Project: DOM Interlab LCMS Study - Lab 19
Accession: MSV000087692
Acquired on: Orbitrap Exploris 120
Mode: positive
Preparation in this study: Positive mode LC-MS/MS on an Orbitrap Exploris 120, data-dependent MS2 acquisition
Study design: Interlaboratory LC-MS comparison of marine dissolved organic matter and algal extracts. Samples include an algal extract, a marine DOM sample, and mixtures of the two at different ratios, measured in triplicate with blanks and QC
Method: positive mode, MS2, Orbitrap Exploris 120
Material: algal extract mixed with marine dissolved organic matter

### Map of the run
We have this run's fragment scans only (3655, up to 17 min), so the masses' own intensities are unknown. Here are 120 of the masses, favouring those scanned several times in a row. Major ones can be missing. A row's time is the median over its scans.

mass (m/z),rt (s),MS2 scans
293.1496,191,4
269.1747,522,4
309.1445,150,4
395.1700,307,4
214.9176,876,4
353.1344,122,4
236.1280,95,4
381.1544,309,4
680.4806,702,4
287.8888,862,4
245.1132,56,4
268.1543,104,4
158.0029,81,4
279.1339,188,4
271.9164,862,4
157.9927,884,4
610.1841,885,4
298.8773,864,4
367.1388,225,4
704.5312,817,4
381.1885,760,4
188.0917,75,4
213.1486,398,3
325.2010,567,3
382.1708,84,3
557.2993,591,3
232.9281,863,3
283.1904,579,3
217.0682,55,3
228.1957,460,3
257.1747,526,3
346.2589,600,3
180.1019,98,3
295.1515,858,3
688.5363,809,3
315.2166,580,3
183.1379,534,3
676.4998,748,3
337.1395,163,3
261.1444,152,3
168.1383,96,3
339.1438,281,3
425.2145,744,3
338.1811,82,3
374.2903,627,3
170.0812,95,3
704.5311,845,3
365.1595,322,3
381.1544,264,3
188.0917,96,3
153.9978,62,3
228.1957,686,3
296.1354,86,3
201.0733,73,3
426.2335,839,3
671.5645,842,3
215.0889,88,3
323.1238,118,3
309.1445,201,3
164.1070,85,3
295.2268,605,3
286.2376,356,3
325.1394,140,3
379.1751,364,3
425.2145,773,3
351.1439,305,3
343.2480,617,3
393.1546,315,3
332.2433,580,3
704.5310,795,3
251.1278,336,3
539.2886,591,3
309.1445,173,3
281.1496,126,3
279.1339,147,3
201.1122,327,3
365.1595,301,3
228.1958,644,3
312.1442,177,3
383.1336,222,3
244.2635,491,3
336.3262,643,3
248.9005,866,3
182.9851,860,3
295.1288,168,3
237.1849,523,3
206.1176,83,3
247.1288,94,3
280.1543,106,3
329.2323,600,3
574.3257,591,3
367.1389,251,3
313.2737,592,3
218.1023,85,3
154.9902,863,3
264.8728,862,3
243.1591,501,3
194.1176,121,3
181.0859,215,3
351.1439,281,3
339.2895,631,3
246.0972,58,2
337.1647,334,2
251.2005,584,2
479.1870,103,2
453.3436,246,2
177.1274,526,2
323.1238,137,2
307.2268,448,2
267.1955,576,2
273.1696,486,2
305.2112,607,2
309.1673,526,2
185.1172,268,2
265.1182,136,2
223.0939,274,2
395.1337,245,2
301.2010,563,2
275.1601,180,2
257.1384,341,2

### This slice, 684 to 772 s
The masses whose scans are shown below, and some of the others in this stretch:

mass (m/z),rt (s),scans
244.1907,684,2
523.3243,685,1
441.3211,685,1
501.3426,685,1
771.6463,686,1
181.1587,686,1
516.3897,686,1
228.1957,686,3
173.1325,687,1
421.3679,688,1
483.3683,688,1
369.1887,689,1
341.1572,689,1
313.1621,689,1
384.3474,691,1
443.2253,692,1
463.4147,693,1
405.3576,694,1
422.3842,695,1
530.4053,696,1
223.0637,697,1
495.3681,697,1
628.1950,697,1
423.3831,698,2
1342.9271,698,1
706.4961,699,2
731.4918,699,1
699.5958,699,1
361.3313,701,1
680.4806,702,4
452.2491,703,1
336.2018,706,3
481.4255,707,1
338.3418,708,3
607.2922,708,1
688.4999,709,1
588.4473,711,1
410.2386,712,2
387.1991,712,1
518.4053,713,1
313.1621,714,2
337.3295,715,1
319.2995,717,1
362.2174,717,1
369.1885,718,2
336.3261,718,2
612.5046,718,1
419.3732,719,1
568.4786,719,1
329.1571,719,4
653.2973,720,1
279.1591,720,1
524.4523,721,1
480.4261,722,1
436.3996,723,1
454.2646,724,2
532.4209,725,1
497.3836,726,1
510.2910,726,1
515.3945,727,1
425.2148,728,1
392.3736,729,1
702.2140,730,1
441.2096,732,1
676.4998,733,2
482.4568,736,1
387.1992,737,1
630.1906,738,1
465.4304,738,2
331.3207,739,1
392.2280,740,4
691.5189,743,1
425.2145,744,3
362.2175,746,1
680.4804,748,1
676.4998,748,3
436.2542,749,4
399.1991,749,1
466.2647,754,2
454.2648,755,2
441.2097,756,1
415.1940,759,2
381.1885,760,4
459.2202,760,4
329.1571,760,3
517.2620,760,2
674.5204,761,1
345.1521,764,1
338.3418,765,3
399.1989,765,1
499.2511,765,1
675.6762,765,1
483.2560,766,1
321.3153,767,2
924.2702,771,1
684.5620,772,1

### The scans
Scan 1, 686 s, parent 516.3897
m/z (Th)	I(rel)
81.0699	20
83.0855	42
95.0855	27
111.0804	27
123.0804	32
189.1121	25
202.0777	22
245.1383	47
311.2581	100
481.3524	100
Best ion formula, uncertain: C28H54NO7+.
Peak assignments: m/z 481.3524 C28H49O6+ (loss of H2O + NH3); m/z 311.2581 C19H35O3+; m/z 245.1383 C12H21O5+; m/z 189.1121 C9H17O4+; m/z 111.0804 C7H11O+; m/z 95.0855 C7H11+; m/z 83.0855 C6H11+; m/z 81.0699 C6H9+

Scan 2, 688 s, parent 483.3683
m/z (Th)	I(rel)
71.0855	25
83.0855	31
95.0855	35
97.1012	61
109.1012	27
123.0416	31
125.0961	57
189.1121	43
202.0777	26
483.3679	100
Tentative formulas, best first: C28H51O6+, score 0.85. If right, neutral C28H50O6, [M+H]+. If C28H51O6+: assigned product ions: 189.1121 C9H17O4+, 125.0961 C8H13O+, 109.1012 C8H13+, 97.1012 C7H13+, 95.0855 C7H11+, 83.0855 C6H11+, 71.0855 C5H11+.

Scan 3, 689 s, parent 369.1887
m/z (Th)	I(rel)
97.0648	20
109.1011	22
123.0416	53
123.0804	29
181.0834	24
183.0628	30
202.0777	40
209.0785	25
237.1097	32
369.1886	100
Ion C17H30NaO7+, likely [M+Na]+ of C17H30O7; structure open. (p = 0.79).
Peak assignments: m/z 369.1886 C17H30NaO7+ (precursor); m/z 237.1097 C11H18NaO4+ (loss of C6H12O3); m/z 209.0785 C9H14NaO4+ (loss of C8H16O3); m/z 183.0628 C7H12NaO4+ (loss of C10H18O3); m/z 181.0834 C8H14NaO3+ (loss of C9H16O4); m/z 123.0416 C5H8NaO2+; m/z 109.1011 C8H13+; m/z 97.0648 C6H9O+

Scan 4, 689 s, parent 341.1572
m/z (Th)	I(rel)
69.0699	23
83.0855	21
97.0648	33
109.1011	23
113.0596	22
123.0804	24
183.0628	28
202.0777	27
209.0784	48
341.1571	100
Best ion formula, uncertain: C15H26NaO7+. This ion alone may not settle the call. (p = 0.65).
Peak assignments: m/z 341.1571 C15H26NaO7+ (precursor); m/z 209.0784 C9H14NaO4+ (loss of C6H12O3); m/z 183.0628 C7H12NaO4+ (loss of C8H14O3); m/z 113.0596 C6H9O2+; m/z 109.1011 C8H13+; m/z 97.0648 C6H9O+; m/z 83.0855 C6H11+; m/z 69.0699 C5H9+

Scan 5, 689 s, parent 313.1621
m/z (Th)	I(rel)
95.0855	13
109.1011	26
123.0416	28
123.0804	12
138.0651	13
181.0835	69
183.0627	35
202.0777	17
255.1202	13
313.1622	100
Ion C14H26NaO6+, likely [M+Na]+ of C14H26O6; structure open. (p = 0.80).
Peak assignments: m/z 313.1622 C14H26NaO6+ (precursor); m/z 255.1202 C11H20NaO5+ (loss of C3H6O); m/z 183.0627 C7H12NaO4+ (loss of C7H14O2); m/z 181.0835 C8H14NaO3+ (loss of C6H12O3); m/z 123.0416 C5H8NaO2+ (loss of C9H18O4); m/z 109.1011 C8H13+; m/z 95.0855 C7H11+

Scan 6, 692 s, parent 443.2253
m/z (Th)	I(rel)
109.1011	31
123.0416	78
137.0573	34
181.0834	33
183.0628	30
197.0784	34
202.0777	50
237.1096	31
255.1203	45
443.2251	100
Ion C20H36NaO9+, likely [M+Na]+ of C20H36O9; structure open. (p = 0.72).
Peak assignments: m/z 443.2251 C20H36NaO9+ (precursor); m/z 255.1203 C11H20NaO5+ (loss of C9H16O4); m/z 237.1096 C11H18NaO4+; m/z 197.0784 C8H14NaO4+; m/z 183.0628 C7H12NaO4+; m/z 181.0834 C8H14NaO3+; m/z 137.0573 C6H10NaO2+; m/z 123.0416 C5H8NaO2+; m/z 109.1011 C8H13+

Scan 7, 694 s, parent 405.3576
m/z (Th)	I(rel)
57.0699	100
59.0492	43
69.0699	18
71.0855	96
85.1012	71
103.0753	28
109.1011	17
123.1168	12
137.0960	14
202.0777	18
Ion C23H49O5+, likely [M+H]+ of C23H48O5; structure open. (p = 0.77).
Peak assignments: m/z 123.1168 C9H15+; m/z 109.1011 C8H13+; m/z 103.0753 C5H11O2+; m/z 85.1012 C6H13+; m/z 71.0855 C5H11+; m/z 69.0699 C5H9+; m/z 59.0492 C3H7O+; m/z 57.0699 C4H9+

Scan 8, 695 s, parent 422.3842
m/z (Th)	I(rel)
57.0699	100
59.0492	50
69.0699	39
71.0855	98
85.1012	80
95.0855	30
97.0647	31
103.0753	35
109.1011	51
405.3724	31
Appears at about the same time as scan 7, and together they fit one molecule, C23H48O5, as [M+H]+ there and [M+NH4]+ here. The ion is then C23H52NO5+.
Peak assignments: m/z 109.1011 C8H13+; m/z 103.0753 C5H11O2+; m/z 97.0647 C6H9O+; m/z 95.0855 C7H11+; m/z 85.1012 C6H13+; m/z 71.0855 C5H11+; m/z 69.0699 C5H9+; m/z 59.0492 C3H7O+; m/z 57.0699 C4H9+

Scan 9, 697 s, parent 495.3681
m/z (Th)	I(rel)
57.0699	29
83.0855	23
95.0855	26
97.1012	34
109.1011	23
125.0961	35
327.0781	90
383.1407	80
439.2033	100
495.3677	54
Small ions: 125.0961 C8H13O+, 109.1011 C8H13+, 97.1012 C7H13+, 95.0855 C7H11+, 83.0855 C6H11+, 57.0699 C4H9+.

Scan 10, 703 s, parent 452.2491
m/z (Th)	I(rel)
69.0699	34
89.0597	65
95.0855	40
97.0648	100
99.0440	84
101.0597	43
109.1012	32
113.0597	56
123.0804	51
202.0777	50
Best ion formula, uncertain: C20H38NO10+. This ion alone may not settle the call. (p = 0.68).
Peak assignments: m/z 113.0597 C6H9O2+; m/z 109.1012 C8H13+; m/z 101.0597 C5H9O2+; m/z 99.0440 C5H7O2+; m/z 97.0648 C6H9O+; m/z 95.0855 C7H11+; m/z 89.0597 C4H9O2+; m/z 69.0699 C5H9+

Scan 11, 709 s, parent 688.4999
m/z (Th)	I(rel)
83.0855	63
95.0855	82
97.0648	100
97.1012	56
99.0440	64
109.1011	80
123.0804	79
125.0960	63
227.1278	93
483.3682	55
Best ion formula, uncertain: C37H70NO10+.
Peak assignments: m/z 483.3682 C28H51O6+; m/z 227.1278 C12H19O4+; m/z 125.0960 C8H13O+; m/z 109.1011 C8H13+; m/z 99.0440 C5H7O2+; m/z 97.1012 C7H13+; m/z 97.0648 C6H9O+; m/z 95.0855 C7H11+; m/z 83.0855 C6H11+

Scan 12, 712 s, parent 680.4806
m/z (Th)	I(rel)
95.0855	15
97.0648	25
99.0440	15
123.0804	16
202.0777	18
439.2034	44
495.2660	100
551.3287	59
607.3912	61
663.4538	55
Tentatively Tris(2,4-di-tert-butylphenyl)phosphate, CC(C)(C)c1ccc(OP(=O)(Oc2ccc(C(C)(C)C)cc2C(C)(C)C)Oc2ccc(C(C)(C)C)cc2C(C)(C)C)c(C(C)(C)C)c1 or a related isomer (C42H63O4P, [M+NH4]+). (p = 0.58).
Peak assignments: m/z 663.4538 C42H64O4P+ (loss of NH3); m/z 607.3912 C38H56O4P+ (loss of C4H11N); m/z 551.3287 C34H48O4P+ (loss of C8H19N); m/z 495.2660 C30H40O4P+ (loss of C12H27N); m/z 439.2034 C26H32O4P+; m/z 97.0648 C6H9O+; m/z 95.0855 C7H11+
Structure candidates for C42H63O4P [M+NH4]+, most likely first: Tris(2,4-di-tert-butylphenyl)phosphate, CC(C)(C)c1ccc(OP(=O)(Oc2ccc(C(C)(C)C)cc2C(C)(C)C)Oc2ccc(C(C)(C)C)cc2C(C)(C)C)c(C(C)(C)C)c1, p=43%; other, p=57%

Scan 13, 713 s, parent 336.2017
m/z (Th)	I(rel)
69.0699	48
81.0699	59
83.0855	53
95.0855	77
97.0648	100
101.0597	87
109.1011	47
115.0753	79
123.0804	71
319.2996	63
Ion C15H30NO7+, likely [M+NH4]+ of C15H26O7; structure open. (p = 0.80).
Peak assignments: m/z 115.0753 C6H11O2+; m/z 109.1011 C8H13+; m/z 101.0597 C5H9O2+; m/z 97.0648 C6H9O+; m/z 95.0855 C7H11+; m/z 83.0855 C6H11+; m/z 81.0699 C6H9+; m/z 69.0699 C5H9+

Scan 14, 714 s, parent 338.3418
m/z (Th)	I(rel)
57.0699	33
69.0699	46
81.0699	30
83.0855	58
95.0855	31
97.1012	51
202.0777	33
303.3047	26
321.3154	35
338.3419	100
Ion C22H44NO+, likely [M+H]+ of C22H43NO; structure open. (p = 0.95).
Peak assignments: m/z 338.3419 C22H44NO+ (precursor); m/z 321.3154 C22H41O+ (loss of NH3); m/z 303.3047 C22H39+ (loss of H2O + NH3); m/z 97.1012 C7H13+; m/z 95.0855 C7H11+; m/z 83.0855 C6H11+; m/z 81.0699 C6H9+; m/z 69.0699 C5H9+; m/z 57.0699 C4H9+

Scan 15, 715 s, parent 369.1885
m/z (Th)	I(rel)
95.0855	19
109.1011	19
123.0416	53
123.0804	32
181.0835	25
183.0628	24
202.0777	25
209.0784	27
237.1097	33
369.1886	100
Ion C17H30NaO7+, likely [M+Na]+ of C17H30O7; structure open. (p = 0.81).
Peak assignments: m/z 369.1886 C17H30NaO7+ (precursor); m/z 237.1097 C11H18NaO4+ (loss of C6H12O3); m/z 209.0784 C9H14NaO4+ (loss of C8H16O3); m/z 183.0628 C7H12NaO4+ (loss of C10H18O3); m/z 181.0835 C8H14NaO3+ (loss of C9H16O4); m/z 123.0416 C5H8NaO2+; m/z 109.1011 C8H13+; m/z 95.0855 C7H11+

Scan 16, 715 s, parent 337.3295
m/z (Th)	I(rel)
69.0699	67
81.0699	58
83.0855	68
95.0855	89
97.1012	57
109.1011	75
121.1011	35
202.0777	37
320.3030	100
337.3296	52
Best ion formula, uncertain: C22H42NO+. The selected precursor is its M+1 isotope peak. (p = 0.52)

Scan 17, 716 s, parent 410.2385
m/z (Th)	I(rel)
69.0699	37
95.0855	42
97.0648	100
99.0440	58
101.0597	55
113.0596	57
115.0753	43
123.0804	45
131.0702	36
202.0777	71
Ion C18H36NO9+, likely [M+NH4]+ of C18H32O9; structure open. (p = 0.89).
Peak assignments: m/z 131.0702 C6H11O3+; m/z 115.0753 C6H11O2+; m/z 113.0596 C6H9O2+; m/z 101.0597 C5H9O2+; m/z 99.0440 C5H7O2+; m/z 97.0648 C6H9O+; m/z 95.0855 C7H11+; m/z 69.0699 C5H9+

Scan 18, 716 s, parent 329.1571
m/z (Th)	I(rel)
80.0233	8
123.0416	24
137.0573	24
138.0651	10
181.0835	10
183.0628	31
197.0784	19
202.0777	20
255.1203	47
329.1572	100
Ion C14H26NaO7+, likely [M+Na]+ of C14H26O7; structure open. (p = 0.80).
Peak assignments: m/z 329.1572 C14H26NaO7+ (precursor); m/z 255.1203 C11H20NaO5+ (loss of C3H6O2); m/z 197.0784 C8H14NaO4+ (loss of C6H12O3); m/z 183.0628 C7H12NaO4+ (loss of C7H14O3); m/z 181.0835 C8H14NaO3+ (loss of C6H12O4); m/z 137.0573 C6H10NaO2+ (loss of C8H16O5); m/z 123.0416 C5H8NaO2+

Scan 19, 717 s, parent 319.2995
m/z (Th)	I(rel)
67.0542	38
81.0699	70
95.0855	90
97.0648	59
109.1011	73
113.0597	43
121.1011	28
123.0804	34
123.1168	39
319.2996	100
Ion C22H39O+, likely [M+H-H2O]+ of C22H40O2; structure open. (p = 0.79). Class: Fatty Acyls.
Peak assignments: m/z 319.2996 C22H39O+ (precursor); m/z 123.1168 C9H15+ (loss of C13H24O); m/z 109.1011 C8H13+; m/z 97.0648 C6H9O+; m/z 95.0855 C7H11+; m/z 81.0699 C6H9+; m/z 67.0542 C5H7+

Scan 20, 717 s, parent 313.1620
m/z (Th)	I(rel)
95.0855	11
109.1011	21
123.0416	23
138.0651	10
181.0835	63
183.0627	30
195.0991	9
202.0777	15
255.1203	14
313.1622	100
Ion C14H26NaO6+, likely [M+Na]+ of C14H26O6; structure open. (p = 0.80).
Peak assignments: m/z 313.1622 C14H26NaO6+ (precursor); m/z 255.1203 C11H20NaO5+ (loss of C3H6O); m/z 195.0991 C9H16NaO3+ (loss of C5H10O3); m/z 183.0627 C7H12NaO4+ (loss of C7H14O2); m/z 181.0835 C8H14NaO3+ (loss of C6H12O3); m/z 123.0416 C5H8NaO2+ (loss of C9H18O4); m/z 109.1011 C8H13+; m/z 95.0855 C7H11+

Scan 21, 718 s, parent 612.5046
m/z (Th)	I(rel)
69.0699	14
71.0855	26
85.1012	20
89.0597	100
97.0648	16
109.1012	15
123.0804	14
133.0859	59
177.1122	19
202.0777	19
Ion C32H70NO9+, likely [M+NH4]+ of C32H66O9; structure open. (p = 0.77).
Peak assignments: m/z 109.1012 C8H13+; m/z 97.0648 C6H9O+; m/z 85.1012 C6H13+; m/z 71.0855 C5H11+; m/z 69.0699 C5H9+
Structure candidates for C32H66O9 [M+NH4]+, most likely first: CCCCCCCCCCCCCCCCOCCOCCOCCOCCOCCOCCOCCOCCO, p=47%; other, p=53%

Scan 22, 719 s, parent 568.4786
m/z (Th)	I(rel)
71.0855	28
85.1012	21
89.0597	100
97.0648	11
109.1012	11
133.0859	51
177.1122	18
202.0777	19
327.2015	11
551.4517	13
Tentatively CCCCCCCCCCCCCCCCOCCOCCOCCOCCOCCOCCOCCO or a related isomer (C30H62O8, [M+NH4]+). (p = 0.63).
Peak assignments: m/z 551.4517 C30H63O8+ (loss of NH3); m/z 327.2015 C14H31O8+; m/z 109.1012 C8H13+; m/z 97.0648 C6H9O+; m/z 85.1012 C6H13+; m/z 71.0855 C5H11+

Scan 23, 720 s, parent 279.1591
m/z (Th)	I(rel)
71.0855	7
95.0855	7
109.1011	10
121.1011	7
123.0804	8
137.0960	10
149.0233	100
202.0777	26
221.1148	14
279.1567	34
Ion C16H23O4+, likely [M+H]+ of C16H22O4; structure open. (p = 0.85). Class: Benzene and substituted derivatives.
Peak assignments: m/z 279.1567 C16H23O4+ (precursor); m/z 149.0233 C8H5O3+ (loss of C8H18O); m/z 109.1011 C8H13+ (loss of C8H10O4); m/z 95.0855 C7H11+ (loss of C9H12O4); m/z 71.0855 C5H11+

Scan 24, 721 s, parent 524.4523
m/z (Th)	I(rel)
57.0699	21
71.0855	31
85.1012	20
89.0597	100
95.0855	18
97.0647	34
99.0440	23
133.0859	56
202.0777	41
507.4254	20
Tentatively CCCCCCCCCCCCCCCCOCCOCCOCCOCCOCCOCCO or a related isomer (C28H58O7, [M+NH4]+). (p = 0.51).
Peak assignments: m/z 507.4254 C28H59O7+ (loss of NH3); m/z 99.0440 C5H7O2+; m/z 97.0647 C6H9O+; m/z 95.0855 C7H11+; m/z 85.1012 C6H13+; m/z 71.0855 C5H11+; m/z 57.0699 C4H9+
Structure candidates for C28H58O7 [M+NH4]+, most likely first: CCCCCCCCCCCCCCCCOCCOCCOCCOCCOCCOCCO, p=24%; other, p=76%

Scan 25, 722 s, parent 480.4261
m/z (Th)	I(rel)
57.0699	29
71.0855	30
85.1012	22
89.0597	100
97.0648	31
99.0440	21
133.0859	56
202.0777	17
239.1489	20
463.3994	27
Tentatively 2-[2-[2-[2-(2-hexadecoxyethoxy)ethoxy]ethoxy]ethoxy]ethanol, CCCCCCCCCCCCCCCCOCCOCCOCCOCCOCCO or a related isomer (C26H54O6, [M+NH4]+). (p = 0.51).
Peak assignments: m/z 463.3994 C26H55O6+ (loss of NH3); m/z 239.1489 C10H23O6+; m/z 99.0440 C5H7O2+; m/z 97.0648 C6H9O+; m/z 85.1012 C6H13+; m/z 71.0855 C5H11+; m/z 57.0699 C4H9+
Structure candidates for C26H54O6 [M+NH4]+, most likely first: 2-[2-[2-[2-(2-hexadecoxyethoxy)ethoxy]ethoxy]ethoxy]ethanol, CCCCCCCCCCCCCCCCOCCOCCOCCOCCOCCO, p=41%; other, p=59%

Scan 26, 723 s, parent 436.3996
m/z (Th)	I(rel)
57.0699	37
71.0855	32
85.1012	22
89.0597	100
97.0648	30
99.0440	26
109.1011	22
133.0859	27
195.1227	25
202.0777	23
Tentatively 2-[2-[2-(2-hexadecoxyethoxy)ethoxy]ethoxy]ethanol, CCCCCCCCCCCCCCCCOCCOCCOCCOCCO or a related isomer (C24H50O5, [M+NH4]+). A better scan would help confirm this. (p = 0.52).
Peak assignments: m/z 195.1227 C8H19O5+; m/z 109.1011 C8H13+; m/z 99.0440 C5H7O2+; m/z 97.0648 C6H9O+; m/z 85.1012 C6H13+; m/z 71.0855 C5H11+; m/z 57.0699 C4H9+
Structure candidates for C24H50O5 [M+NH4]+, most likely first: 2-[2-[2-(2-hexadecoxyethoxy)ethoxy]ethoxy]ethanol, CCCCCCCCCCCCCCCCOCCOCCOCCOCCO, p=38%; other, p=62%

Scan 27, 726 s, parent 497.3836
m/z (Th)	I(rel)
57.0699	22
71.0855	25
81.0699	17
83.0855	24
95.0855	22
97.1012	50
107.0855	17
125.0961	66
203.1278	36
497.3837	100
Best ion formula, uncertain: C29H53O6+.
Peak assignments: m/z 497.3837 C29H53O6+ (precursor); m/z 203.1278 C10H19O4+; m/z 125.0961 C8H13O+; m/z 107.0855 C8H11+; m/z 97.1012 C7H13+; m/z 95.0855 C7H11+; m/z 83.0855 C6H11+; m/z 81.0699 C6H9+; m/z 71.0855 C5H11+; m/z 57.0699 C4H9+

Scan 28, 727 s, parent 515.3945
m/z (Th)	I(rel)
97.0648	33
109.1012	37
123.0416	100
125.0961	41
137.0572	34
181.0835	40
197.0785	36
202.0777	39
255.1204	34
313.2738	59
Best ion formula, uncertain: C29H55O7+. This ion alone may not settle the call. (p = 0.78).
Peak assignments: m/z 313.2738 C19H37O3+; m/z 125.0961 C8H13O+; m/z 109.1012 C8H13+; m/z 97.0648 C6H9O+

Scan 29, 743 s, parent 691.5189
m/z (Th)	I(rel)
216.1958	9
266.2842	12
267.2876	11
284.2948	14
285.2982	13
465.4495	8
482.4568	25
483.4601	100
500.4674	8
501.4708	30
Best ion formula, uncertain: C37H72NO10+. The selected precursor is its M+1 isotope peak.

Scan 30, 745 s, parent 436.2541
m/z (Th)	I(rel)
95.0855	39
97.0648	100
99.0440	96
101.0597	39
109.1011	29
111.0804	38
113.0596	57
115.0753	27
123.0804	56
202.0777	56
Ion C20H38NO9+, likely [M+NH4]+ of C20H34O9; structure open. (p = 0.84).
Peak assignments: m/z 115.0753 C6H11O2+; m/z 113.0596 C6H9O2+; m/z 111.0804 C7H11O+; m/z 109.1011 C8H13+; m/z 101.0597 C5H9O2+; m/z 99.0440 C5H7O2+; m/z 97.0648 C6H9O+; m/z 95.0855 C7H11+

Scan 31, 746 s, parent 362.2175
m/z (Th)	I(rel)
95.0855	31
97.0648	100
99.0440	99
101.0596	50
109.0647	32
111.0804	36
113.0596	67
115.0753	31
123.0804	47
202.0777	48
Ion C17H32NO7+, likely [M+NH4]+ of C17H28O7; structure open. (p = 0.86).
Peak assignments: m/z 115.0753 C6H11O2+; m/z 113.0596 C6H9O2+; m/z 111.0804 C7H11O+; m/z 109.0647 C7H9O+; m/z 101.0596 C5H9O2+; m/z 99.0440 C5H7O2+; m/z 97.0648 C6H9O+; m/z 95.0855 C7H11+

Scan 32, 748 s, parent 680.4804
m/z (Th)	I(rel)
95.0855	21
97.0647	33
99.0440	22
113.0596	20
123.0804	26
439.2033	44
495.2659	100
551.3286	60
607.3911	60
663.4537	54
Likely Tris(2,4-di-tert-butylphenyl)phosphate, CC(C)(C)c1ccc(OP(=O)(Oc2ccc(C(C)(C)C)cc2C(C)(C)C)Oc2ccc(C(C)(C)C)cc2C(C)(C)C)c(C(C)(C)C)c1 or a close isomer (C42H63O4P, [M+NH4]+). (p = 0.75).
Peak assignments: m/z 663.4537 C42H64O4P+ (loss of NH3); m/z 607.3911 C38H56O4P+ (loss of C4H11N); m/z 551.3286 C34H48O4P+ (loss of C8H19N); m/z 495.2659 C30H40O4P+ (loss of C12H27N); m/z 439.2033 C26H32O4P+; m/z 97.0647 C6H9O+; m/z 95.0855 C7H11+
Structure candidates for C42H63O4P [M+NH4]+, most likely first: Tris(2,4-di-tert-butylphenyl)phosphate, CC(C)(C)c1ccc(OP(=O)(Oc2ccc(C(C)(C)C)cc2C(C)(C)C)Oc2ccc(C(C)(C)C)cc2C(C)(C)C)c(C(C)(C)C)c1, p=43%; other, p=57%

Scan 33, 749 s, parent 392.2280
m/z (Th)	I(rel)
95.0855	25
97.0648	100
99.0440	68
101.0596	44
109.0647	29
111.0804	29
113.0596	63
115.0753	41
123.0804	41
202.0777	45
Ion C18H34NO8+, likely [M+NH4]+ of C18H30O8; structure open. (p = 0.82).
Peak assignments: m/z 115.0753 C6H11O2+; m/z 113.0596 C6H9O2+; m/z 111.0804 C7H11O+; m/z 109.0647 C7H9O+; m/z 101.0596 C5H9O2+; m/z 99.0440 C5H7O2+; m/z 97.0648 C6H9O+; m/z 95.0855 C7H11+

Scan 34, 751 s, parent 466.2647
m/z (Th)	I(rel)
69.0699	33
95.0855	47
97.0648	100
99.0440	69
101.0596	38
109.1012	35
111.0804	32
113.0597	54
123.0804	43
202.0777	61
Ion C21H40NO10+, likely [M+NH4]+ of C21H36O10; structure open. (p = 0.76).
Peak assignments: m/z 113.0597 C6H9O2+; m/z 111.0804 C7H11O+; m/z 109.1012 C8H13+; m/z 101.0596 C5H9O2+; m/z 99.0440 C5H7O2+; m/z 97.0648 C6H9O+; m/z 95.0855 C7H11+; m/z 69.0699 C5H9+

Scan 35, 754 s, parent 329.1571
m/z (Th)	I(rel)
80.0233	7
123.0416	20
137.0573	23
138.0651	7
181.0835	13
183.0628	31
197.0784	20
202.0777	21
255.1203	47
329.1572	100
Ion C14H26NaO7+, likely [M+Na]+ of C14H26O7; structure open. (p = 0.81).
Peak assignments: m/z 329.1572 C14H26NaO7+ (precursor); m/z 255.1203 C11H20NaO5+ (loss of C3H6O2); m/z 197.0784 C8H14NaO4+ (loss of C6H12O3); m/z 183.0628 C7H12NaO4+ (loss of C7H14O3); m/z 181.0835 C8H14NaO3+ (loss of C6H12O4); m/z 137.0573 C6H10NaO2+ (loss of C8H16O5); m/z 123.0416 C5H8NaO2+

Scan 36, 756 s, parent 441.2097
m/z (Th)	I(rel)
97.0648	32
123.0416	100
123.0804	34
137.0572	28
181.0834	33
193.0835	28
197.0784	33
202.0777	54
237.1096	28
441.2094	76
Ion C20H34NaO9+, likely [M+Na]+ of C20H34O9; structure open. (p = 0.89).
Peak assignments: m/z 441.2094 C20H34NaO9+ (precursor); m/z 237.1096 C11H18NaO4+; m/z 197.0784 C8H14NaO4+; m/z 193.0835 C9H14NaO3+; m/z 181.0834 C8H14NaO3+; m/z 137.0572 C6H10NaO2+; m/z 123.0416 C5H8NaO2+; m/z 97.0648 C6H9O+

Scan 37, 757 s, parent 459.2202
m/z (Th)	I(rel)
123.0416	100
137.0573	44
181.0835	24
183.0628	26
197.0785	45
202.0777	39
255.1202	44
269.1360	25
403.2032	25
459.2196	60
Ion C20H36NaO10+, likely [M+Na]+ of C20H36O10; structure open. (p = 0.76).
Peak assignments: m/z 459.2196 C20H36NaO10+ (precursor); m/z 269.1360 C12H22NaO5+ (loss of C8H14O5); m/z 255.1202 C11H20NaO5+; m/z 197.0785 C8H14NaO4+; m/z 183.0628 C7H12NaO4+; m/z 181.0835 C8H14NaO3+; m/z 137.0573 C6H10NaO2+; m/z 123.0416 C5H8NaO2+

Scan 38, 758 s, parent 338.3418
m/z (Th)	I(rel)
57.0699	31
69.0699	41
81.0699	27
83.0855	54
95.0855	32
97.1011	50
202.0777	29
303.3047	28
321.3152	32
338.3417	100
Ion C22H44NO+, likely [M+H]+ of C22H43NO; structure open. (p = 0.95).
Peak assignments: m/z 338.3417 C22H44NO+ (precursor); m/z 321.3152 C22H41O+ (loss of NH3); m/z 303.3047 C22H39+ (loss of H2O + NH3); m/z 97.1011 C7H13+; m/z 95.0855 C7H11+; m/z 83.0855 C6H11+; m/z 81.0699 C6H9+; m/z 69.0699 C5H9+; m/z 57.0699 C4H9+

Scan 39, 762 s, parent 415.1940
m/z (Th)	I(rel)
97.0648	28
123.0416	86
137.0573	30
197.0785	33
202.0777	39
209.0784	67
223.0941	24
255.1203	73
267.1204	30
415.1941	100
Ion C18H32NaO9+, likely [M+Na]+ of C18H32O9; structure open. (p = 0.78).
Peak assignments: m/z 415.1941 C18H32NaO9+ (precursor); m/z 267.1204 C12H20NaO5+ (loss of C6H12O4); m/z 255.1203 C11H20NaO5+ (loss of C7H12O4); m/z 223.0941 C10H16NaO4+ (loss of C8H16O5); m/z 209.0784 C9H14NaO4+; m/z 197.0785 C8H14NaO4+; m/z 137.0573 C6H10NaO2+; m/z 123.0416 C5H8NaO2+; m/z 97.0648 C6H9O+

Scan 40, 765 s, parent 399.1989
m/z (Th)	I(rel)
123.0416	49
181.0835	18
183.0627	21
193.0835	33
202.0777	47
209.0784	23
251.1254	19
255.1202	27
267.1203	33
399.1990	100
Ion C18H32NaO8+, likely [M+Na]+ of C18H32O8; structure open. (p = 0.88).
Peak assignments: m/z 399.1990 C18H32NaO8+ (precursor); m/z 267.1203 C12H20NaO5+ (loss of C6H12O3); m/z 255.1202 C11H20NaO5+ (loss of C7H12O3); m/z 251.1254 C12H20NaO4+ (loss of C6H12O4); m/z 209.0784 C9H14NaO4+ (loss of C9H18O4); m/z 193.0835 C9H14NaO3+; m/z 183.0627 C7H12NaO4+; m/z 181.0835 C8H14NaO3+; m/z 123.0416 C5H8NaO2+

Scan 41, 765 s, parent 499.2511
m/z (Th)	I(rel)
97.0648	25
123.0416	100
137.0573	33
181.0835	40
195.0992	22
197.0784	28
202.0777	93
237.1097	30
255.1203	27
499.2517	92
Ion C23H40NaO10+, likely [M+Na]+ of C23H40O10; structure open. (p = 0.76).
Peak assignments: m/z 499.2517 C23H40NaO10+ (precursor); m/z 255.1203 C11H20NaO5+; m/z 237.1097 C11H18NaO4+; m/z 197.0784 C8H14NaO4+; m/z 195.0992 C9H16NaO3+; m/z 181.0835 C8H14NaO3+; m/z 137.0573 C6H10NaO2+; m/z 123.0416 C5H8NaO2+; m/z 97.0648 C6H9O+

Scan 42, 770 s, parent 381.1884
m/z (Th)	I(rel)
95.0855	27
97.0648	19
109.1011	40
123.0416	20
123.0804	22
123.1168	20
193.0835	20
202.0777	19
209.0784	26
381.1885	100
Ion C18H30NaO7+, likely [M+Na]+ of C18H30O7; structure open. (p = 0.78).
Peak assignments: m/z 381.1885 C18H30NaO7+ (precursor); m/z 209.0784 C9H14NaO4+ (loss of C9H16O3); m/z 193.0835 C9H14NaO3+ (loss of C9H16O4); m/z 123.1168 C9H15+; m/z 123.0416 C5H8NaO2+; m/z 109.1011 C8H13+; m/z 97.0648 C6H9O+; m/z 95.0855 C7H11+

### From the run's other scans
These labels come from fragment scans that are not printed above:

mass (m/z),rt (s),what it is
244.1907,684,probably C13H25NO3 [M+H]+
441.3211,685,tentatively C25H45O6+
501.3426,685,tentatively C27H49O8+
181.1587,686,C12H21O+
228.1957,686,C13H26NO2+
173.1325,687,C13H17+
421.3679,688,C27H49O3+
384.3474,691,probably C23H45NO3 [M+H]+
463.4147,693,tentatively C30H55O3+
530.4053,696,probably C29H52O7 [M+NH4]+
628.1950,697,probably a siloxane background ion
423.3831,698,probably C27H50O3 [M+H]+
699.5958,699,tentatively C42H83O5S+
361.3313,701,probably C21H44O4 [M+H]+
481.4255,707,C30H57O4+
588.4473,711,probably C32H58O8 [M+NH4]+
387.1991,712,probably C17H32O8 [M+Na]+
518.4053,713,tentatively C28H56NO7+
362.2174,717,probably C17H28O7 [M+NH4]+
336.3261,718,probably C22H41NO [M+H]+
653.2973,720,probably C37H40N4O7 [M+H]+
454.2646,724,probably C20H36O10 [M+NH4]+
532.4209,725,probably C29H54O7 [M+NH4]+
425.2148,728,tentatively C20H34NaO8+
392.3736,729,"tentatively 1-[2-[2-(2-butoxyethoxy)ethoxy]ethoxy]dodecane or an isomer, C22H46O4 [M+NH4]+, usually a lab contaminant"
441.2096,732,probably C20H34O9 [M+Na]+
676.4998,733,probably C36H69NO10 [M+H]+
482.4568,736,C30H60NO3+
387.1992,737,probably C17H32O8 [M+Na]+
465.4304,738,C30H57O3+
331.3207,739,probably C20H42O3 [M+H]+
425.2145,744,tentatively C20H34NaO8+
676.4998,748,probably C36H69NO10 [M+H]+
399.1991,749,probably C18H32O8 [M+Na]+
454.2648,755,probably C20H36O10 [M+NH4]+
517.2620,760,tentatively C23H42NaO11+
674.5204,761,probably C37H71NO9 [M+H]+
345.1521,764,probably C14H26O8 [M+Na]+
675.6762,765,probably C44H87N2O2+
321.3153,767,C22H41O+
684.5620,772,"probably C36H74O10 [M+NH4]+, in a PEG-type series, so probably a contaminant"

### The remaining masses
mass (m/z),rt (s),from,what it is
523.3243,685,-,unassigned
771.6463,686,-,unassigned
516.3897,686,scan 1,tentatively C28H54NO7+
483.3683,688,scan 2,unassigned
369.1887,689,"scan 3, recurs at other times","probably C17H30O7 [M+Na]+ (perhaps background, or a peak's tail)"
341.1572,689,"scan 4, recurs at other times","tentatively C15H26NaO7+ (perhaps background, or a peak's tail)"
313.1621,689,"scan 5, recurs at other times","probably C14H26O6 [M+Na]+ (perhaps background, or a peak's tail)"
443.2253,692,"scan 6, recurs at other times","probably C20H36O9 [M+Na]+ (perhaps background, or a peak's tail)"
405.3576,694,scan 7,probably C23H48O5 [M+H]+
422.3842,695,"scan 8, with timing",probably [M+NH4]+ of the molecule that gives 405.3576 (C23H48O5)
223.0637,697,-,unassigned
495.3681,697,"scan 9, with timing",probably [M+H-H2O]+ of the molecule that gives 530.4053 (C29H52O7)
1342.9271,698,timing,"probably [2M+NH4]+ of the molecule that gives 680.4806 (tentatively Tris(2,4-di-tert-butylphenyl)phosphate or an isomer), usually a lab contaminant"
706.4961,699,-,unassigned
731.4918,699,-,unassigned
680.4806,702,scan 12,"tentatively Tris(2,4-di-tert-butylphenyl)phosphate or an isomer, C42H63O4P [M+NH4]+, usually a lab contaminant"
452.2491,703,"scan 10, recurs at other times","tentatively C20H38NO10+ (perhaps background, or a peak's tail)"
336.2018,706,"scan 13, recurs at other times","probably C15H26O7 [M+NH4]+ (perhaps background, or a peak's tail)"
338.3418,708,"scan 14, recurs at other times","probably C22H43NO [M+H]+ (perhaps background, or a peak's tail)"
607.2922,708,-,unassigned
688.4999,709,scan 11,tentatively C37H70NO10+
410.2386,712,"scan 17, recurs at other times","probably C18H32O9 [M+NH4]+ (perhaps background, or a peak's tail)"
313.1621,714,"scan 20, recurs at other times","probably C14H26O6 [M+Na]+ (perhaps background, or a peak's tail)"
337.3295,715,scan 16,perhaps an isotope peak of C22H42NO+
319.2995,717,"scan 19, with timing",probably [M+H-NH3]+ of the molecule that gives 336.3261 (C22H41NO)
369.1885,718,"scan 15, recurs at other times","probably C17H30O7 [M+Na]+ (perhaps background, or a peak's tail)"
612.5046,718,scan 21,"probably C32H66O9 [M+NH4]+, in a PEG-type series, so probably a contaminant"
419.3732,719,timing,"probably [M+H]+ of the molecule that gives 436.3996 (C24H50O5), usually a lab contaminant"
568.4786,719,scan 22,"tentatively CCCCCCCCCCCCCCCCOCCOCCOCCOCCOCCOCCOCCO or an isomer, C30H62O8 [M+NH4]+, usually a lab contaminant"
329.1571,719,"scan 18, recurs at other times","probably C14H26O7 [M+Na]+ (perhaps background, or a peak's tail)"
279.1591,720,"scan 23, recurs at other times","probably C16H22O4 [M+H]+ (perhaps background, or a peak's tail)"
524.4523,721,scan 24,"tentatively CCCCCCCCCCCCCCCCOCCOCCOCCOCCOCCOCCO or an isomer, C28H58O7 [M+NH4]+, usually a lab contaminant"
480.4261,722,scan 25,"tentatively 2-[2-[2-[2-(2-hexadecoxyethoxy)ethoxy]ethoxy]ethoxy]ethanol or an isomer, C26H54O6 [M+NH4]+, usually a lab contaminant"
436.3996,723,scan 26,"tentatively 2-[2-[2-(2-hexadecoxyethoxy)ethoxy]ethoxy]ethanol or an isomer, C24H50O5 [M+NH4]+, usually a lab contaminant"
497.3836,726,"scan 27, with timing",probably [M+H-H2O]+ of the molecule that gives 532.4209 (C29H54O7)
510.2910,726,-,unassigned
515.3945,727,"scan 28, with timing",probably [M+H]+ of the molecule that gives 532.4209 (C29H54O7)
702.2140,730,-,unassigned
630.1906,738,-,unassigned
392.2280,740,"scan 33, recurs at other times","probably C18H30O8 [M+NH4]+ (perhaps background, or a peak's tail)"
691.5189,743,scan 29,perhaps an isotope peak of C37H72NO10+
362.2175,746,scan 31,probably C17H28O7 [M+NH4]+
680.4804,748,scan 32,"likely Tris(2,4-di-tert-butylphenyl)phosphate or an isomer, C42H63O4P [M+NH4]+, usually a lab contaminant"
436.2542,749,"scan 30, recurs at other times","probably C20H34O9 [M+NH4]+ (perhaps background, or a peak's tail)"
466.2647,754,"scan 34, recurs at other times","probably C21H36O10 [M+NH4]+ (perhaps background, or a peak's tail)"
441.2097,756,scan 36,probably C20H34O9 [M+Na]+
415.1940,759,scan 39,probably C18H32O9 [M+Na]+
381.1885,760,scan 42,probably C18H30O7 [M+Na]+
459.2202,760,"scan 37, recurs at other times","probably C20H36O10 [M+Na]+ (perhaps background, or a peak's tail)"
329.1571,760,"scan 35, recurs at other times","probably C14H26O7 [M+Na]+ (perhaps background, or a peak's tail)"
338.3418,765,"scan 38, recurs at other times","probably C22H43NO [M+H]+ (perhaps background, or a peak's tail)"
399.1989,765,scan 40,probably C18H32O8 [M+Na]+
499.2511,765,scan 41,probably C23H40O10 [M+Na]+
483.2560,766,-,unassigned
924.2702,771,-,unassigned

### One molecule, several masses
- At 694 s, 2 masses probably come from one molecule, C23H48O5: 405.3576 [M+H]+ and 422.3842 [M+NH4]+.
- At 696 s, 2 masses probably come from one molecule, C29H52O7: 530.4053 [M+NH4]+ and 495.3681 [M+H-H2O]+.
- At 702 s, 2 masses probably come from one molecule, tentatively Tris(2,4-di-tert-butylphenyl)phosphate or an isomer (C42H63O4P), usually a lab contaminant: 680.4806 [M+NH4]+ and 1342.9271 [2M+NH4]+.
- At 718 s, 2 masses probably come from one molecule, C22H41NO: 336.3261 [M+H]+ and 319.2995 [M+H-NH3]+.
- At 723 s, 2 masses probably come from one molecule, tentatively 2-[2-[2-(2-hexadecoxyethoxy)ethoxy]ethoxy]ethanol or an isomer (C24H50O5), usually a lab contaminant: 436.3996 [M+NH4]+ and 419.3732 [M+H]+.
- At 725 s, 3 masses probably come from one molecule, C29H54O7: 532.4209 [M+NH4]+, 515.3945 [M+H]+ and 497.3836 [M+H-H2O]+.